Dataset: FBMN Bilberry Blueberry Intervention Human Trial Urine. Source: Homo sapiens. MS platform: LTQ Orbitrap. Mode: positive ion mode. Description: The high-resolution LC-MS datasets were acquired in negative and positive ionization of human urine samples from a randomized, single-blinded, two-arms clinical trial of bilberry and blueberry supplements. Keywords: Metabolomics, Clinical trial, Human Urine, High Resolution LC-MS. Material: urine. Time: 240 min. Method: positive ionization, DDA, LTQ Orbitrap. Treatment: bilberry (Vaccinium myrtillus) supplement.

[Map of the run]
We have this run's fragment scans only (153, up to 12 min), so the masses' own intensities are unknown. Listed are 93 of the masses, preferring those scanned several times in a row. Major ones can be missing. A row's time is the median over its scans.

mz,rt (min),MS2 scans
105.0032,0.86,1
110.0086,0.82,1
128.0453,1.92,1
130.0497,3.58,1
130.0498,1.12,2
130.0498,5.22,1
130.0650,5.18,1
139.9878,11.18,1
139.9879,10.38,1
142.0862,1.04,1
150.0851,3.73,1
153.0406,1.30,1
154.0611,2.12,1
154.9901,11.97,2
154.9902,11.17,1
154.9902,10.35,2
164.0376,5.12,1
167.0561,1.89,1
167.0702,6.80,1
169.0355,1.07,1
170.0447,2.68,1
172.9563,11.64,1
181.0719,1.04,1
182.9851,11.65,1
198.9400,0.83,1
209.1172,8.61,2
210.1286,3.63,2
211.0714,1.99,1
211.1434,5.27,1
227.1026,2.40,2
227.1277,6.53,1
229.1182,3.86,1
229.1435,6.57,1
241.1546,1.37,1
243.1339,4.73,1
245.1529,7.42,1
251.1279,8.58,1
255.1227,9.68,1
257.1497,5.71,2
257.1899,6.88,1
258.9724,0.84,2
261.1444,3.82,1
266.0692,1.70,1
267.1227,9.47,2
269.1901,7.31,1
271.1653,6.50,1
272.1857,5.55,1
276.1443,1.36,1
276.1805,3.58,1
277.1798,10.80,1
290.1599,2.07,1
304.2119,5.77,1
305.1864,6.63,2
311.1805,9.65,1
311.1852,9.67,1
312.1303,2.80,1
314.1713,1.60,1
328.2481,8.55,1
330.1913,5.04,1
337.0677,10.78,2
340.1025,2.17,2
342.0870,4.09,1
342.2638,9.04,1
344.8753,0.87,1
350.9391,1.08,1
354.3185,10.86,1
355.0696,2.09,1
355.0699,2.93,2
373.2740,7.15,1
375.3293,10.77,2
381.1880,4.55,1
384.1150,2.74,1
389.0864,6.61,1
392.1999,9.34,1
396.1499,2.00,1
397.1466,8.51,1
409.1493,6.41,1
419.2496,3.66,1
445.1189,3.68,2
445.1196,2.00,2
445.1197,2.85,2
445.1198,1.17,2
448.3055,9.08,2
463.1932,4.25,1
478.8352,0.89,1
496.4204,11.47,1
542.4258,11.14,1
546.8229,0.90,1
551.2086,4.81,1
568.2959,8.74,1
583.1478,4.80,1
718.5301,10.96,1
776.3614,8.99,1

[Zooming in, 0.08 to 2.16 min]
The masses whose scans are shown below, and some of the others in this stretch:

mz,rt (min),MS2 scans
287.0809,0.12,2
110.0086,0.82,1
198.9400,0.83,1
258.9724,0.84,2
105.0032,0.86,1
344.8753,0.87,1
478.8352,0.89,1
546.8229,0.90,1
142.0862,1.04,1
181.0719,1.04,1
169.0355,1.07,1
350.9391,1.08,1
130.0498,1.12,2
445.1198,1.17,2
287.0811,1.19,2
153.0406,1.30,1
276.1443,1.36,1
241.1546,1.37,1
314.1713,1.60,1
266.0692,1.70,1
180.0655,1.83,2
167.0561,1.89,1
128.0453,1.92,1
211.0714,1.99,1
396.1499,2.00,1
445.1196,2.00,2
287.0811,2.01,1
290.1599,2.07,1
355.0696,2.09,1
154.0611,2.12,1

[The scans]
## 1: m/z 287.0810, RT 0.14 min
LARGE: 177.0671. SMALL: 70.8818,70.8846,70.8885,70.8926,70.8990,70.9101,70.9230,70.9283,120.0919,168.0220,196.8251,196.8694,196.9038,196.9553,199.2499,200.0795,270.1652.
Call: Ion formula probably C9H21O6P2+. A better scan would help confirm this. (p = 0.72).
Possible structures for C9H20O6P2 [M+H]+ (probability):
  CCC1(COP(C)(=O)OC)COP(C)(=O)OC1, p=0.24
  not listed, p=0.76
Peaks:
  177.0671 C7H14O3P+

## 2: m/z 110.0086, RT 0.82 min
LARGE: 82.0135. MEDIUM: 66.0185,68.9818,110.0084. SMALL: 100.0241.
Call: Probably not a sample metabolite as such: magnesium adduct ion, MgC3H4NO2+. (p = 0.71)

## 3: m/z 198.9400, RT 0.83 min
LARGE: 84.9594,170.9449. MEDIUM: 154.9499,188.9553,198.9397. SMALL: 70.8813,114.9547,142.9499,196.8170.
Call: Reads as inorganic or metal-containing ion. (p = 0.80)

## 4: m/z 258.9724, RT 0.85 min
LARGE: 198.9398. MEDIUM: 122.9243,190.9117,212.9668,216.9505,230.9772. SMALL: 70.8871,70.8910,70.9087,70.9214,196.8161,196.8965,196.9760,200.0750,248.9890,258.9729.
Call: Reads as inorganic or metal-containing ion. (p = 0.80)

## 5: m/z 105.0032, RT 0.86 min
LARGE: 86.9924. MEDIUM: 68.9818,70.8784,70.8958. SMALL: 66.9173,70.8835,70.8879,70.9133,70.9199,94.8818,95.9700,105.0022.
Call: Probably not a sample metabolite as such: magnesium adduct ion, MgCH5O4+. A better scan would help confirm this. (p = 0.90)

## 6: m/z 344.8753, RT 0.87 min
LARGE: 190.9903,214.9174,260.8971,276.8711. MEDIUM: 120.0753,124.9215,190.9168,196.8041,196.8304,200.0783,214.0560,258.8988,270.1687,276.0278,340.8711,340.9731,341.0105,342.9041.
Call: Reads as inorganic or metal-containing ion. (p = 0.65)

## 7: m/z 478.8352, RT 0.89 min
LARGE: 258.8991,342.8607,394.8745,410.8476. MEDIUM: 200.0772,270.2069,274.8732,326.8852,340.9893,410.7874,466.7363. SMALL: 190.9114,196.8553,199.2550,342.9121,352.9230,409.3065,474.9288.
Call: Reads as inorganic or metal-containing ion. (p = 0.80)

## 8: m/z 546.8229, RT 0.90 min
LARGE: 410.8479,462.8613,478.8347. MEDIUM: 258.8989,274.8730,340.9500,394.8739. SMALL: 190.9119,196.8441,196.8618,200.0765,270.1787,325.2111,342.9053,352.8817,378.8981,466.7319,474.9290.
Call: Reads as inorganic or metal-containing ion. (p = 0.80)

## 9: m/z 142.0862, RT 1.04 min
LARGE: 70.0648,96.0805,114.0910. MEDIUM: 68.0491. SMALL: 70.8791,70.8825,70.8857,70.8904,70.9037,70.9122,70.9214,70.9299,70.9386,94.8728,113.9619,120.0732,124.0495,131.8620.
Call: Ion formula C7H12NO2+; adduct and structure open. A better scan would help confirm this. (p = 0.98).
Peaks:
  68.0491 C4H6N+ (C3H6O2 lost)
  70.0648 C4H8N+ (C3H4O2 lost)
  96.0805 C6H10N+ (CH2O2 lost)
  114.0910 C6H12NO+ (CO lost)

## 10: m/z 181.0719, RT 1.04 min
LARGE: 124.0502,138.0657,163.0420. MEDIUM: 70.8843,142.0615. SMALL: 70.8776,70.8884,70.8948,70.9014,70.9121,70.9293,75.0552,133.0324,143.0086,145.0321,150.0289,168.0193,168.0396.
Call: Ion C7H9N4O2+, likely [M+H]+ of C7H8N4O2; structure open. A better scan would help confirm this. (p = 0.93).
Peaks:
  124.0502 C5H6N3O+ (C2H3NO lost)
  138.0657 C6H8N3O+ (HNCO lost)
  142.0615 C5H8N3O2+ (C2HN lost)
  150.0289 C6H4N3O2+ (CH5N lost)

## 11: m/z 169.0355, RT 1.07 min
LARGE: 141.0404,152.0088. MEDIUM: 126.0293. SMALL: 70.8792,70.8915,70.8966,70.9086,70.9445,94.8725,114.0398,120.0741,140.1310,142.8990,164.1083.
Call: [M+H]+ of C5H4N4O3; best candidate, uncertain: Uric acid, O=c1[nH]c(=O)c2[nH]c(O)nc2[nH]1. A better scan would help confirm this. (p = 0.65).
Possible structures for C5H4N4O3 [M+H]+ (probability):
  Uric acid, O=c1[nH]c(=O)c2[nH]c(O)nc2[nH]1, p=0.65
  2,4-dihydro-1H-pyrazolo[4,3-d]pyrimidine-3,5,7-trione, O=c1[nH]c(=O)c2[nH][nH]c(=O)c2[nH]1, p=0.03
  not listed, p=0.32
Peaks:
  126.0293 C4H4N3O2+ (HNCO lost)
  141.0404 C4H5N4O2+ (CO lost)

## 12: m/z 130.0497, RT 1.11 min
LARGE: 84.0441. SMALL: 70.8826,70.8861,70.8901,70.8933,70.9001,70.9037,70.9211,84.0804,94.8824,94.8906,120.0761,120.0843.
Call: Ion C5H8NO3+, likely [M+H]+ of C5H7NO3; structure open. A better scan would help confirm this. (p = 0.90).
Possible structures for C5H7NO3 [M+H]+ (probability):
  Pyroglutamic acid, O=C1CCC(C(=O)O)N1, p=0.14
  not listed, p=0.86
Peaks:
  84.0441 C4H6NO+ (CH2O2 lost)

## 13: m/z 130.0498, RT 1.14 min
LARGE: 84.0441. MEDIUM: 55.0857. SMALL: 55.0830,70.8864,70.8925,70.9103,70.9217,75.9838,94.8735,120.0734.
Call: Ion C5H8NO3+, likely [M+H]+ of C5H7NO3; structure open. (p = 0.96).
Possible structures for C5H7NO3 [M+H]+ (probability):
  Pyroglutamic acid, O=C1CCC(C(=O)O)N1, p=0.16
  not listed, p=0.84
Peaks:
  84.0441 C4H6NO+ (CH2O2 lost)

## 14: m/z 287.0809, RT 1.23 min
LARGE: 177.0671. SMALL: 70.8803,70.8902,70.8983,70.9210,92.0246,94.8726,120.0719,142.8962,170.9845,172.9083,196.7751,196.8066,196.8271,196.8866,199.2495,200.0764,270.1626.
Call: Ion formula probably C9H21O6P2+. A better scan would help confirm this. (p = 0.73).
Possible structures for C9H20O6P2 [M+H]+ (probability):
  CCC1(COP(C)(=O)OC)COP(C)(=O)OC1, p=0.29
  not listed, p=0.71
Peaks:
  177.0671 C7H14O3P+

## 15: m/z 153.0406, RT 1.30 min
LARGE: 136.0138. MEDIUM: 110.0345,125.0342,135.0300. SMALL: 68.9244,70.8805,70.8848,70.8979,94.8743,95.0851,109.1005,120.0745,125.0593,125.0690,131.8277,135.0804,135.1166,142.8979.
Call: [M+H]+ of C5H4N4O2; a weak lead is Oxypurinol, O=c1nc2[nH][nH]cc-2c(=O)[nH]1 or something close to it. (p = 0.65). Class: Imidazopyrimidines.
Possible structures for C5H4N4O2 [M+H]+ (probability):
  Oxypurinol, O=c1nc2[nH][nH]cc-2c(=O)[nH]1, p=0.43
  not listed, p=0.57
Peaks:
  110.0345 C4H4N3O+ (HNCO lost)
  135.0300 C5H3N4O+ (H2O lost)

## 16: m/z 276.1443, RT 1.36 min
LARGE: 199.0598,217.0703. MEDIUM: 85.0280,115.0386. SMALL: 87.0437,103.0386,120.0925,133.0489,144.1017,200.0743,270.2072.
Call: Ion formula probably C12H22NO6+. (p = 0.86). Class: Fatty Acyls.
Peaks:
  85.0280 C4H5O2+
  87.0437 C4H7O2+
  103.0386 C4H7O3+
  115.0386 C5H7O3+
  133.0489 C5H9O4+
  199.0598 C9H11O5+
  217.0703 C9H13O6+ (C3H9N lost)

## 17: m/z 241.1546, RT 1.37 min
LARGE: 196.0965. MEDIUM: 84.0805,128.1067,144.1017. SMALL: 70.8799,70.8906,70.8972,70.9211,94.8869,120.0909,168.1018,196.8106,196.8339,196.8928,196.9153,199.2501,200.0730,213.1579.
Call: Ion formula C12H21N2O3+; adduct and structure open. (p = 0.95).
Peaks:
  84.0805 C5H10N+
  128.1067 C7H14NO+
  144.1017 C7H14NO2+ (C5H7NO lost)
  168.1018 C9H14NO2+ (C3H7NO lost)
  196.0965 C10H14NO3+ (C2H7N lost)

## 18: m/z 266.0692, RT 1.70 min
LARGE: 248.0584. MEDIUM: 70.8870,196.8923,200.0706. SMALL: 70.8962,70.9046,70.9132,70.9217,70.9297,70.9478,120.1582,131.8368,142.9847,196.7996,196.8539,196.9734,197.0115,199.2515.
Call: Ion formula probably C9H16NO6S+. A better scan would help confirm this. (p = 0.80).
Peaks:
  197.0115 C5H9O6S+ (C4H7N lost)
  248.0584 C9H14NO5S+ (H2O lost)

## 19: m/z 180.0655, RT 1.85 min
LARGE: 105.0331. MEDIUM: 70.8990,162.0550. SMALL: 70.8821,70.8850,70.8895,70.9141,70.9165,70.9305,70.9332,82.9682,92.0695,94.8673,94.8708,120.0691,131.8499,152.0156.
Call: [M+H]+ of C9H9NO3; probably Hippuric acid, O=C(O)CNC(=O)c1ccccc1 or a near isomer. (p = 0.70).
Possible structures for C9H9NO3 [M+H]+ (probability):
  Hippuric acid, O=C(O)CNC(=O)c1ccccc1, p=0.36
  not listed, p=0.64
Peaks:
  105.0331 C7H5O+ (C2H5NO2 lost)
  162.0550 C9H8NO2+ (H2O lost)

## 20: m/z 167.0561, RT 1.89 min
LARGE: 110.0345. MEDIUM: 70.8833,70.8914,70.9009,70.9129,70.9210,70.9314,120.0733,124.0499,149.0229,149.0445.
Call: [M+H]+ of C6H6N4O2; best candidate, uncertain: 1-Methylxanthine, Cn1c(=O)[nH]c2nc[nH]c2c1=O. A better scan would help confirm this. (p = 0.57).
Possible structures for C6H6N4O2 [M+H]+ (probability):
  1-Methylxanthine, Cn1c(=O)[nH]c2nc[nH]c2c1=O, p=0.57
  5-methyl-3,6-dihydroimidazo[4,5-d]pyridazine-4,7-dione, Cn1[nH]c(=O)c2nc[nH]c2c1=O, p=0.06
  not listed, p=0.37
Peaks:
  110.0345 C4H4N3O+ (C2H3NO lost)
  124.0499 C5H6N3O+ (HNCO lost)
  149.0445 C6H5N4O+ (H2O lost)

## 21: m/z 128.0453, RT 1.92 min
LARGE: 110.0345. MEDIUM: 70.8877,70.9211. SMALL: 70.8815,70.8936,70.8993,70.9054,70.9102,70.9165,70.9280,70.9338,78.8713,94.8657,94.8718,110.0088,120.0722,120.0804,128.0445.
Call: Ion C4H6N3O2+, likely [M+H]+ of C4H5N3O2; structure open. (p = 0.81).
Possible structures for C4H5N3O2 [M+H]+ (probability):
  5-amino-1H-pyrazole-4-carboxylic acid, Nc1[nH]ncc1C(=O)O, p=0.17
  N-(5-nitroso-1H-pyrrol-2-yl)hydroxylamine, O=Nc1ccc(NO)[nH]1, p=0.04
  4-amino-1H-imidazole-5-carboxylic acid, Nc1nc[nH]c1C(=O)O, p=0.04
  not listed, p=0.75
Peaks:
  110.0345 C4H4N3O+ (H2O lost)
  128.0445 precursor

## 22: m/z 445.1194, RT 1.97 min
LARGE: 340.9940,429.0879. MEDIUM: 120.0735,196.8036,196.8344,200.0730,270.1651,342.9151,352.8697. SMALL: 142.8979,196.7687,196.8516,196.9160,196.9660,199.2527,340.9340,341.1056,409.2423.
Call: Reads as siloxane background ion. A better scan would help confirm this. (p = 0.93)

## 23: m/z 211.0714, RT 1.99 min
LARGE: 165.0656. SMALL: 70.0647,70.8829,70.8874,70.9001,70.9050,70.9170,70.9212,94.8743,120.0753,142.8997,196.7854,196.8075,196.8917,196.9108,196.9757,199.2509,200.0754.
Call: Ion C9H11N2O4+, likely [M+H]+ of C9H10N2O4; structure open. (p = 0.93).
Peaks:
  165.0656 C8H9N2O2+ (CH2O2 lost)

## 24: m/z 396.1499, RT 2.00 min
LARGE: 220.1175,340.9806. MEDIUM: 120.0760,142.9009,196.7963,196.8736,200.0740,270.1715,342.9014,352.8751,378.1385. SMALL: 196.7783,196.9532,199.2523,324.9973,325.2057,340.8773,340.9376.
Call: Ion formula probably C15H26NO11+. A better scan would help confirm this.

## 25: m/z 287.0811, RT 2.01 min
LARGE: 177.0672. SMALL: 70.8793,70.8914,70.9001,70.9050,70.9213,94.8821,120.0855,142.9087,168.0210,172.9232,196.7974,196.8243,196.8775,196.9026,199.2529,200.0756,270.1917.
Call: Ion C9H21O6P2+, likely [M+H]+ of C9H20O6P2; structure open. A better scan would help confirm this. (p = 0.70).
Possible structures for C9H20O6P2 [M+H]+ (probability):
  CCC1(COP(C)(=O)OC)COP(C)(=O)OC1, p=0.24
  not listed, p=0.76
Peaks:
  177.0672 C7H14O3P+

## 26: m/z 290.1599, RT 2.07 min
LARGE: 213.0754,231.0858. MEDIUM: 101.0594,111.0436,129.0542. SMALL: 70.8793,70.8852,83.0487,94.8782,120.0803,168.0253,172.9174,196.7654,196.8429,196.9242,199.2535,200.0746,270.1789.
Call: Ion formula C13H24NO6+; adduct and structure open. (p = 1.00).
Peaks:
  101.0594 C5H9O2+
  111.0436 C6H7O2+
  120.0803 C8H10N+
  129.0542 C6H9O3+
  213.0754 C10H13O5+
  231.0858 C10H15O6+ (C3H9N lost)

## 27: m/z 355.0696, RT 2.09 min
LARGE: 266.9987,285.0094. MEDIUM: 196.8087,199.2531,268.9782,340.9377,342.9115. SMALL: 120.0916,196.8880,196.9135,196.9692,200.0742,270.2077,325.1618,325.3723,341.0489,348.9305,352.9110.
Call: Reads as siloxane background ion. A better scan would help confirm this. (p = 0.93)

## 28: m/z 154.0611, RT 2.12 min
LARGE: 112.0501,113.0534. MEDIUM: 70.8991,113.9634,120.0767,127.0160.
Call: Ion C6H8N3O2+, likely [M+H]+ of C6H7N3O2; structure open. Much of the strong signal is not assigned to this ion.

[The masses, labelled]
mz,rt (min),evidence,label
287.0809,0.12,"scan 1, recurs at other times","tentatively C9H21O6P2+ (perhaps background, or a peak's tail)"
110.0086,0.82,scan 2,probably a magnesium adduct ion
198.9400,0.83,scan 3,probably an inorganic or metal-containing ion
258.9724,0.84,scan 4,probably an inorganic or metal-containing ion
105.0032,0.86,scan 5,probably a magnesium adduct ion
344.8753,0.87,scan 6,probably an inorganic or metal-containing ion
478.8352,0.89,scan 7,probably an inorganic or metal-containing ion
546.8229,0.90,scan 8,probably an inorganic or metal-containing ion
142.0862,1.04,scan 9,probably C7H12NO2+
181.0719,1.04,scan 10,probably C7H8N4O2 [M+H]+
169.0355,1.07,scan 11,"tentatively Uric acid, C5H4N4O3 [M+H]+"
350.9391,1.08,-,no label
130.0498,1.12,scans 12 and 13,probably C5H7NO3 [M+H]+
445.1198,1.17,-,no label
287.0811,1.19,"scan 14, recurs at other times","tentatively C9H21O6P2+ (perhaps background, or a peak's tail)"
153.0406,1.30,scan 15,"tentatively Oxypurinol or an isomer, C5H4N4O2 [M+H]+"
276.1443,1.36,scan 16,tentatively C12H22NO6+
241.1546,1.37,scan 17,C12H21N2O3+
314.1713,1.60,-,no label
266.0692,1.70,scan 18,tentatively C9H16NO6S+
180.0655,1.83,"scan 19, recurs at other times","likely Hippuric acid or an isomer, C9H9NO3 [M+H]+ (perhaps background, or a peak's tail)"
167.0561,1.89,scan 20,"tentatively 1-Methylxanthine, C6H6N4O2 [M+H]+"
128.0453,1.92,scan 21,probably C4H5N3O2 [M+H]+
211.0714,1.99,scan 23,probably C9H10N2O4 [M+H]+
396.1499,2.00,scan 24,tentatively C15H26NO11+
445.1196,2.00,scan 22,probably a siloxane background ion
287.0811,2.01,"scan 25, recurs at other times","probably C9H20O6P2 [M+H]+ (perhaps background, or a peak's tail)"
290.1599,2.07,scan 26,C13H24NO6+
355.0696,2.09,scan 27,probably a siloxane background ion
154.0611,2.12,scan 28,probably C6H7N3O2 [M+H]+ (the spectrum may be mixed)